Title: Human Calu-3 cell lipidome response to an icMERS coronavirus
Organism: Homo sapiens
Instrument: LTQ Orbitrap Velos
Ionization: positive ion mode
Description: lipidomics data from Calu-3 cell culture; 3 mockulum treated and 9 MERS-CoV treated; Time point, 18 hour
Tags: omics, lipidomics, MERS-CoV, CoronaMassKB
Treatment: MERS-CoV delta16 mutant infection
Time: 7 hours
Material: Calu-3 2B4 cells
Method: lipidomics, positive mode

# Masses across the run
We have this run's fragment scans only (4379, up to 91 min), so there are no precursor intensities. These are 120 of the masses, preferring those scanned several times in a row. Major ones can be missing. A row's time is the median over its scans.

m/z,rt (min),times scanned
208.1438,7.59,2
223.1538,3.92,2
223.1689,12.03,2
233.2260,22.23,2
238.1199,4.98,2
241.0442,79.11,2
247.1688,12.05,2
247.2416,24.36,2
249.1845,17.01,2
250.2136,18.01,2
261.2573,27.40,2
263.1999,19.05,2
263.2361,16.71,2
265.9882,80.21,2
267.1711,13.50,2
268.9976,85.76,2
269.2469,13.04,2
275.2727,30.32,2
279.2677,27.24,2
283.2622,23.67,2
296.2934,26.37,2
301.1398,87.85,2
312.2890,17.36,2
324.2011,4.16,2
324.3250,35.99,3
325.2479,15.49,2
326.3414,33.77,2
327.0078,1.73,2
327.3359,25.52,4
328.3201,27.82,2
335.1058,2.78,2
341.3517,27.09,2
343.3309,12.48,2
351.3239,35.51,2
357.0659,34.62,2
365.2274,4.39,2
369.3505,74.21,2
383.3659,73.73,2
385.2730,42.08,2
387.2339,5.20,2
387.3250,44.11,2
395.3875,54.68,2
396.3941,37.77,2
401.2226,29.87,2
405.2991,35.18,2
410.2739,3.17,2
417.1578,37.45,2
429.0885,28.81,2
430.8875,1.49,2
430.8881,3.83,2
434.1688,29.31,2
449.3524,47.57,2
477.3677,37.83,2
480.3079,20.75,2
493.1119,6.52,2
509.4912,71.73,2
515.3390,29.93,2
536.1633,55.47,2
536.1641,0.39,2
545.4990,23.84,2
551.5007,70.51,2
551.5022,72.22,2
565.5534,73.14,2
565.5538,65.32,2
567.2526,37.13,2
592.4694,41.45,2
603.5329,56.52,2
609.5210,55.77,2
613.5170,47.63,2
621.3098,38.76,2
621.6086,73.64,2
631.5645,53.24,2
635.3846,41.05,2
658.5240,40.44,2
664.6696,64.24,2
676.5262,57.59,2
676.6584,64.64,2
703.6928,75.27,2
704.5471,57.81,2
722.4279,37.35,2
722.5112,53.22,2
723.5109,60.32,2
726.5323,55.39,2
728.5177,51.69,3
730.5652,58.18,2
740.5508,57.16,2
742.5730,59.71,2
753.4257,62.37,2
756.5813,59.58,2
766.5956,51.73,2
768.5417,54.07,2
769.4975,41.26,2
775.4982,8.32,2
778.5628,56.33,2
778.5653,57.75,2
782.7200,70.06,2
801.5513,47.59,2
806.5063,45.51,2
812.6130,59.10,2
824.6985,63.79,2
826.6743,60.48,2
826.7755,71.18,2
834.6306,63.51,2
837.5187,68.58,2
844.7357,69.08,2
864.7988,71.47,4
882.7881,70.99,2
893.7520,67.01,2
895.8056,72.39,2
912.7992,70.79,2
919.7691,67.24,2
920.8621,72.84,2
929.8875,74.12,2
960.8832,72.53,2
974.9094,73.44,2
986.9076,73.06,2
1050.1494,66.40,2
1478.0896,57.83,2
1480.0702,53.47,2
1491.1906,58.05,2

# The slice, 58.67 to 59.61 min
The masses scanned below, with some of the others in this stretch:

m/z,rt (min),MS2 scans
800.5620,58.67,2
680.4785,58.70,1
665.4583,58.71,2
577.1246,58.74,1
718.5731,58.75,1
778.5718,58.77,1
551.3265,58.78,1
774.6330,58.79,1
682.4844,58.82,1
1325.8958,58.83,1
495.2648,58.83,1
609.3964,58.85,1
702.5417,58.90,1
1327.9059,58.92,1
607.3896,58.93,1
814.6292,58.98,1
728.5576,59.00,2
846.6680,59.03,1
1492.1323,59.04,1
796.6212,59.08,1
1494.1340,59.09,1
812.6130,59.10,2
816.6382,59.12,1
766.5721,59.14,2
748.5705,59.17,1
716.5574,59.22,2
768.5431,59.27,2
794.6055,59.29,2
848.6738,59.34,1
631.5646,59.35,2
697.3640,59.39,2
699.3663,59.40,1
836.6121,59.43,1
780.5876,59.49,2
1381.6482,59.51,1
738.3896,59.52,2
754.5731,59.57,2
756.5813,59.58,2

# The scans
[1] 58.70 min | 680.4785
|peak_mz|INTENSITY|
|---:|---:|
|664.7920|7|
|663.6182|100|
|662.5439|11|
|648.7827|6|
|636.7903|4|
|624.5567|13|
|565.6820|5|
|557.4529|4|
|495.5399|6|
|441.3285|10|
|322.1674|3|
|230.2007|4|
Tentative composition C42H67NO4P+. This ion alone may not settle the call. Some main peaks are unassigned, so the spectrum may be mixed.

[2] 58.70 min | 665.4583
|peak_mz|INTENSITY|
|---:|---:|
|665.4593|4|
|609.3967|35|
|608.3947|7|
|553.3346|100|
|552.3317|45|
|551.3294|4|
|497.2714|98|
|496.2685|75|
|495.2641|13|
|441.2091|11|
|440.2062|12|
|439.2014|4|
Tentative composition C42H64O4P+. What was isolated is the M+2 isotope of that ion.

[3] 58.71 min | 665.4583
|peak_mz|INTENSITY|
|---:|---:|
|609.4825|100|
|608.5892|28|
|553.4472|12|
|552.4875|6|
The ion is C42H64O4P+. What was isolated is the M+2 isotope of that ion.

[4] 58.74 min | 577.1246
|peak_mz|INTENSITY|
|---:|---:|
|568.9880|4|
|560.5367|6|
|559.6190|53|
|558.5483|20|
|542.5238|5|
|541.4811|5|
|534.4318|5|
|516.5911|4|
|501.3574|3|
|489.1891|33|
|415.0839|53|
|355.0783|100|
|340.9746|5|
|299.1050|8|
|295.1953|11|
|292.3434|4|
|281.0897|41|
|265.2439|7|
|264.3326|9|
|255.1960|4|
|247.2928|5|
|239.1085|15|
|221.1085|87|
Reads as siloxane background ion. A better scan would help confirm this. Confidence 0.93.

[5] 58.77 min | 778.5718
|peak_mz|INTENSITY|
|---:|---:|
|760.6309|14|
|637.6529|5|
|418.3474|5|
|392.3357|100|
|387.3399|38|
Tentative composition C45H81NO7P+. A better scan would help confirm this.

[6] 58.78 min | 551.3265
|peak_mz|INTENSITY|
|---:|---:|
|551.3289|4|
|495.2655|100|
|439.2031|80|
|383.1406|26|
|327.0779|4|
Tentatively bis(2,4-ditert-butylphenyl) phenyl phosphate, CC(C)(C)c1ccc(OP(=O)(Oc2ccccc2)Oc2ccc(C(C)(C)C)cc2C(C)(C)C)c(C(C)(C)C)c1 (C34H47O4P, [M+H]+). Confidence 0.55. Class: Organic phosphoric acids and derivatives.
Candidates for C34H47O4P [M+H]+, with the chance of each:
  bis(2,4-ditert-butylphenyl) phenyl phosphate, CC(C)(C)c1ccc(OP(=O)(Oc2ccccc2)Oc2ccc(C(C)(C)C)cc2C(C)(C)C)c(C(C)(C)C)c1 (0.55)
  none of these (0.45)
Annotated peaks:
  m/z 551.3289 C34H48O4P+ (precursor)
  m/z 495.2655 C30H40O4P+ loss of C4H8
  m/z 439.2031 C26H32O4P+
  m/z 383.1406 C22H24O4P+

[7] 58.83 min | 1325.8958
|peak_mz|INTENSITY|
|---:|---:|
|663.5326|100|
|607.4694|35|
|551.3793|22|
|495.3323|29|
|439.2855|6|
Tentative composition C84H127O8P2+. This ion alone may not settle the call. Some main peaks are unassigned, so the spectrum may be mixed.

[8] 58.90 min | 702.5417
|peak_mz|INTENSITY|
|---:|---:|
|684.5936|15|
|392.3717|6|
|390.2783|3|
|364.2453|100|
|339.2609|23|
The ion is C39H77NO7P+. A better scan would help confirm this.

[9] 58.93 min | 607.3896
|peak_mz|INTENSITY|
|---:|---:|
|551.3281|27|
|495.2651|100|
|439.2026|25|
Ion C38H56O4P+, likely [M+H]+ of C38H55O4P; structure open. Confidence 0.88. Class: Organic phosphoric acids and derivatives.
Candidates for C38H55O4P [M+H]+, with the chance of each:
  CC(C)(C)c1ccc(OP(=O)(Oc2ccc(C(C)(C)C)cc2C(C)(C)C)Oc2ccc(C(C)(C)C)cc2C(C)(C)C)cc1 (in silico) (0.16)
  (2-tert-butylphenyl) bis(2,4-ditert-butylphenyl) phosphate, CC(C)(C)c1ccc(OP(=O)(Oc2ccccc2C(C)(C)C)Oc2ccc(C(C)(C)C)cc2C(C)(C)C)c(C(C)(C)C)c1 (0.04)
  none of these (0.80)
Annotated peaks:
  m/z 551.3281 C34H48O4P+ loss of C4H8
  m/z 495.2651 C30H40O4P+
  m/z 439.2026 C26H32O4P+

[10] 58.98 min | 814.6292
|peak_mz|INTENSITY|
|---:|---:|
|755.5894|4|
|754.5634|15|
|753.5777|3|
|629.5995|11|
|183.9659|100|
Tentative composition C46H89NO8P+. A better scan would help confirm this.

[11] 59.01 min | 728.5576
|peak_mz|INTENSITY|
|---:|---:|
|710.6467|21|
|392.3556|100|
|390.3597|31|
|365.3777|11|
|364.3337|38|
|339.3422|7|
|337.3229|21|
Tentative composition C41H79NO7P+. Confidence 0.80. Class: Glycerophospholipids. A better scan would help confirm this.
Annotated peaks:
  m/z 365.3777 C25H49O+

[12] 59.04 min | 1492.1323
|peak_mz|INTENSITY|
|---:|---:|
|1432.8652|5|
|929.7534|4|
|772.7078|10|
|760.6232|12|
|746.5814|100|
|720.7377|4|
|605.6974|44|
Tentative composition C82H161N2O16P2+. This ion alone may not settle the call. Some main peaks are unassigned, so the spectrum may be mixed.

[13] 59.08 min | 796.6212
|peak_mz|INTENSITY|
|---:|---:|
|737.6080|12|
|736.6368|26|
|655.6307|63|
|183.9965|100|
Tentative composition C46H87NO7P+. A better scan would help confirm this. Confidence 0.56.
Annotated peaks:
  m/z 737.6080 C44H84NO5P+•

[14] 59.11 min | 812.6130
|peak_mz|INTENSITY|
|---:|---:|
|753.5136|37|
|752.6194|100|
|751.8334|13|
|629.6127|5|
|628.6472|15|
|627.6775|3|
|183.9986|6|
The ion is C46H87NO8P+. A better scan would help confirm this.

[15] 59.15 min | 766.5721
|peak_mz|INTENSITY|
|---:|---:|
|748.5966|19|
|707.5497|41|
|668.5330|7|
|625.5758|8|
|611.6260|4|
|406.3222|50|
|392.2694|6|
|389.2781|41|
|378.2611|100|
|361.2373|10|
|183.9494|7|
The ion is C44H81NO7P+. A better scan would help confirm this.

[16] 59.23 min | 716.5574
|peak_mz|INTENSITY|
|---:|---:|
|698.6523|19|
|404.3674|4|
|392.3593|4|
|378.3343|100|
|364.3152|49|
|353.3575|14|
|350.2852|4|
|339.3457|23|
Tentative composition C40H79NO7P+. A better scan would help confirm this.

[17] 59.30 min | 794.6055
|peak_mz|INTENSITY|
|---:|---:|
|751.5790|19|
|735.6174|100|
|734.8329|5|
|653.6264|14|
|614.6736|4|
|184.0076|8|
The ion is C46H85NO7P+. A better scan would help confirm this.

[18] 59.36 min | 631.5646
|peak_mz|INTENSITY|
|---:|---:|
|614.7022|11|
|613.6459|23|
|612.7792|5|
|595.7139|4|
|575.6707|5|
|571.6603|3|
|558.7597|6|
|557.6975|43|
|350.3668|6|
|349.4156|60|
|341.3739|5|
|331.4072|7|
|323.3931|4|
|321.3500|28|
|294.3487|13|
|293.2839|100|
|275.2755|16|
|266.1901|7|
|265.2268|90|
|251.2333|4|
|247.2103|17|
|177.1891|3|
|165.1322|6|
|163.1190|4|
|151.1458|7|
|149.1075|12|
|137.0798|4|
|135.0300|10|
Tentative composition C41H75O4+.

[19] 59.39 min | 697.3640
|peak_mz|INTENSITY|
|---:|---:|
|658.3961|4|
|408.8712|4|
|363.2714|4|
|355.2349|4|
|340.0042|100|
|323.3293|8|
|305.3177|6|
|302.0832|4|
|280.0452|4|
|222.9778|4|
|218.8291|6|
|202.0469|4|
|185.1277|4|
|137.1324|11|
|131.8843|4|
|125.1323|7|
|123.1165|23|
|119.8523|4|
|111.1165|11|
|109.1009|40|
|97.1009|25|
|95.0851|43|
Fragments with one fitting formula: 137.1324 C10H17+, 125.1323 C9H17+, 123.1165 C9H15+, 111.1165 C8H15+, 109.1009 C8H13+, 97.1009 C7H13+, 95.0851 C7H11+. Formula: undetermined. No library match.

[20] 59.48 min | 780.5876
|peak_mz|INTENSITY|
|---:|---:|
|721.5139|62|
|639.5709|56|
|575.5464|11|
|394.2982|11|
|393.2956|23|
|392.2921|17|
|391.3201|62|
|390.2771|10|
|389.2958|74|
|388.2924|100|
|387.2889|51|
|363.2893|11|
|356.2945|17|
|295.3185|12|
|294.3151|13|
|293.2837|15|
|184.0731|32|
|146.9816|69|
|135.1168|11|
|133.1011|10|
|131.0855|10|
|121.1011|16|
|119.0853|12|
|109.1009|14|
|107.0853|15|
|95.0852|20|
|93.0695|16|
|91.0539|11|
Tentative composition C45H83NO7P+. A better scan would help confirm this. Confidence 0.70.
Annotated peaks:
  m/z 721.5139 C42H74O7P+ loss of C3H9N
  m/z 639.5709 C43H75O3+
  m/z 392.2921 C20H43NO4P+
  m/z 391.3201 C25H43O3+
  m/z 387.2889 C25H39O3+
  m/z 363.2893 C23H39O3+
  m/z 356.2945 C24H38NO+
  m/z 294.3151 C20H40N+
  m/z 293.2837 C20H37O+
  m/z 184.0731 C5H15NO4P+
  m/z 135.1168 C10H15+
  m/z 133.1011 C10H13+
  m/z 131.0855 C10H11+
  m/z 121.1011 C9H13+
  m/z 119.0853 C9H11+
  m/z 109.1009 C8H13+
  m/z 107.0853 C8H11+
  m/z 95.0852 C7H11+
  m/z 93.0695 C7H9+
  m/z 91.0539 C7H7+

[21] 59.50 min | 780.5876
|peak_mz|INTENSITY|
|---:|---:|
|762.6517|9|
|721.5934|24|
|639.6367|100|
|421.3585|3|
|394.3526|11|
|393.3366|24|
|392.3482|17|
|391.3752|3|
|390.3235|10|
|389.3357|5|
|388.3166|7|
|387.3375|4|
The ion is C45H83NO7P+. A better scan would help confirm this.

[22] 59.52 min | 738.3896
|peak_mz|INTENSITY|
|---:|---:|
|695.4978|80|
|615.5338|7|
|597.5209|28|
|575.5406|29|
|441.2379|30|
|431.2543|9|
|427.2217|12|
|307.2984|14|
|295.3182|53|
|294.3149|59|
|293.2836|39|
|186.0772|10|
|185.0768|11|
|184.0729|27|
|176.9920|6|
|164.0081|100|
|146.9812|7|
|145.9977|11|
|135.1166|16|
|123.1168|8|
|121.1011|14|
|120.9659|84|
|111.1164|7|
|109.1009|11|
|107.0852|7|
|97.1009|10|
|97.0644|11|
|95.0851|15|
Fragments with one fitting formula: 135.1166 C10H15+, 123.1168 C9H15+, 121.1011 C9H13+, 111.1164 C8H15+, 109.1009 C8H13+, 107.0852 C8H11+, 97.1009 C7H13+, 97.0644 C6H9O+, 95.0851 C7H11+. Formula: undetermined. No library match.

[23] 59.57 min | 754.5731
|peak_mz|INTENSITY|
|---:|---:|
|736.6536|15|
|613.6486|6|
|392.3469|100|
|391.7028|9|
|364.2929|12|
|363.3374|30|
The ion is C43H81NO7P+. A better scan would help confirm this.

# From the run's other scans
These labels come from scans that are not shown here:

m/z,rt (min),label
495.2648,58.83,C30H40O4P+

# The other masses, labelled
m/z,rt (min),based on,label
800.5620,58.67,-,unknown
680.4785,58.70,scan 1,tentatively C42H67NO4P+ (the spectrum may be mixed)
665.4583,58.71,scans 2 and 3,perhaps an isotope peak of C42H64O4P+
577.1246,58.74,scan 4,probably a siloxane background ion
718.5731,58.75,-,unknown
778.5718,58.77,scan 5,tentatively C45H81NO7P+
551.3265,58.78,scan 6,"tentatively bis(2,4-ditert-butylphenyl) phenyl phosphate, C34H47O4P [M+H]+, usually a lab contaminant"
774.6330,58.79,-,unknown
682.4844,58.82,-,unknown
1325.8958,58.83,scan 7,tentatively C84H127O8P2+ (the spectrum may be mixed)
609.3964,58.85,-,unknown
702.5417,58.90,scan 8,probably C39H77NO7P+
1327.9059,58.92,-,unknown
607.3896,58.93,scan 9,probably C38H55O4P [M+H]+
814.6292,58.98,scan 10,tentatively C46H89NO8P+
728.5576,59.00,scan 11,tentatively C41H79NO7P+
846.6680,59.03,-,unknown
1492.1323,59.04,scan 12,tentatively C82H161N2O16P2+ (the spectrum may be mixed)
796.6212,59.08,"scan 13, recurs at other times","tentatively C46H87NO7P+ (perhaps background, or a peak's tail)"
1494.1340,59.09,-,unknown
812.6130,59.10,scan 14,probably C46H87NO8P+
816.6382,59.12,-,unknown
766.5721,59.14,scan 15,probably C44H81NO7P+
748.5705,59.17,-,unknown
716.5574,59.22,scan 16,tentatively C40H79NO7P+
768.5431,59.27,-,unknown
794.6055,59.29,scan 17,probably C46H85NO7P+
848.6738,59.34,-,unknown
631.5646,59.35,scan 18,tentatively C41H75O4+
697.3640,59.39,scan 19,unknown
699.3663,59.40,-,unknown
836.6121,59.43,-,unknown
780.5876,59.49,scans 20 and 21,tentatively C45H83NO7P+
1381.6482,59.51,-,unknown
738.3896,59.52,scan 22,unknown
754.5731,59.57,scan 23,probably C43H81NO7P+
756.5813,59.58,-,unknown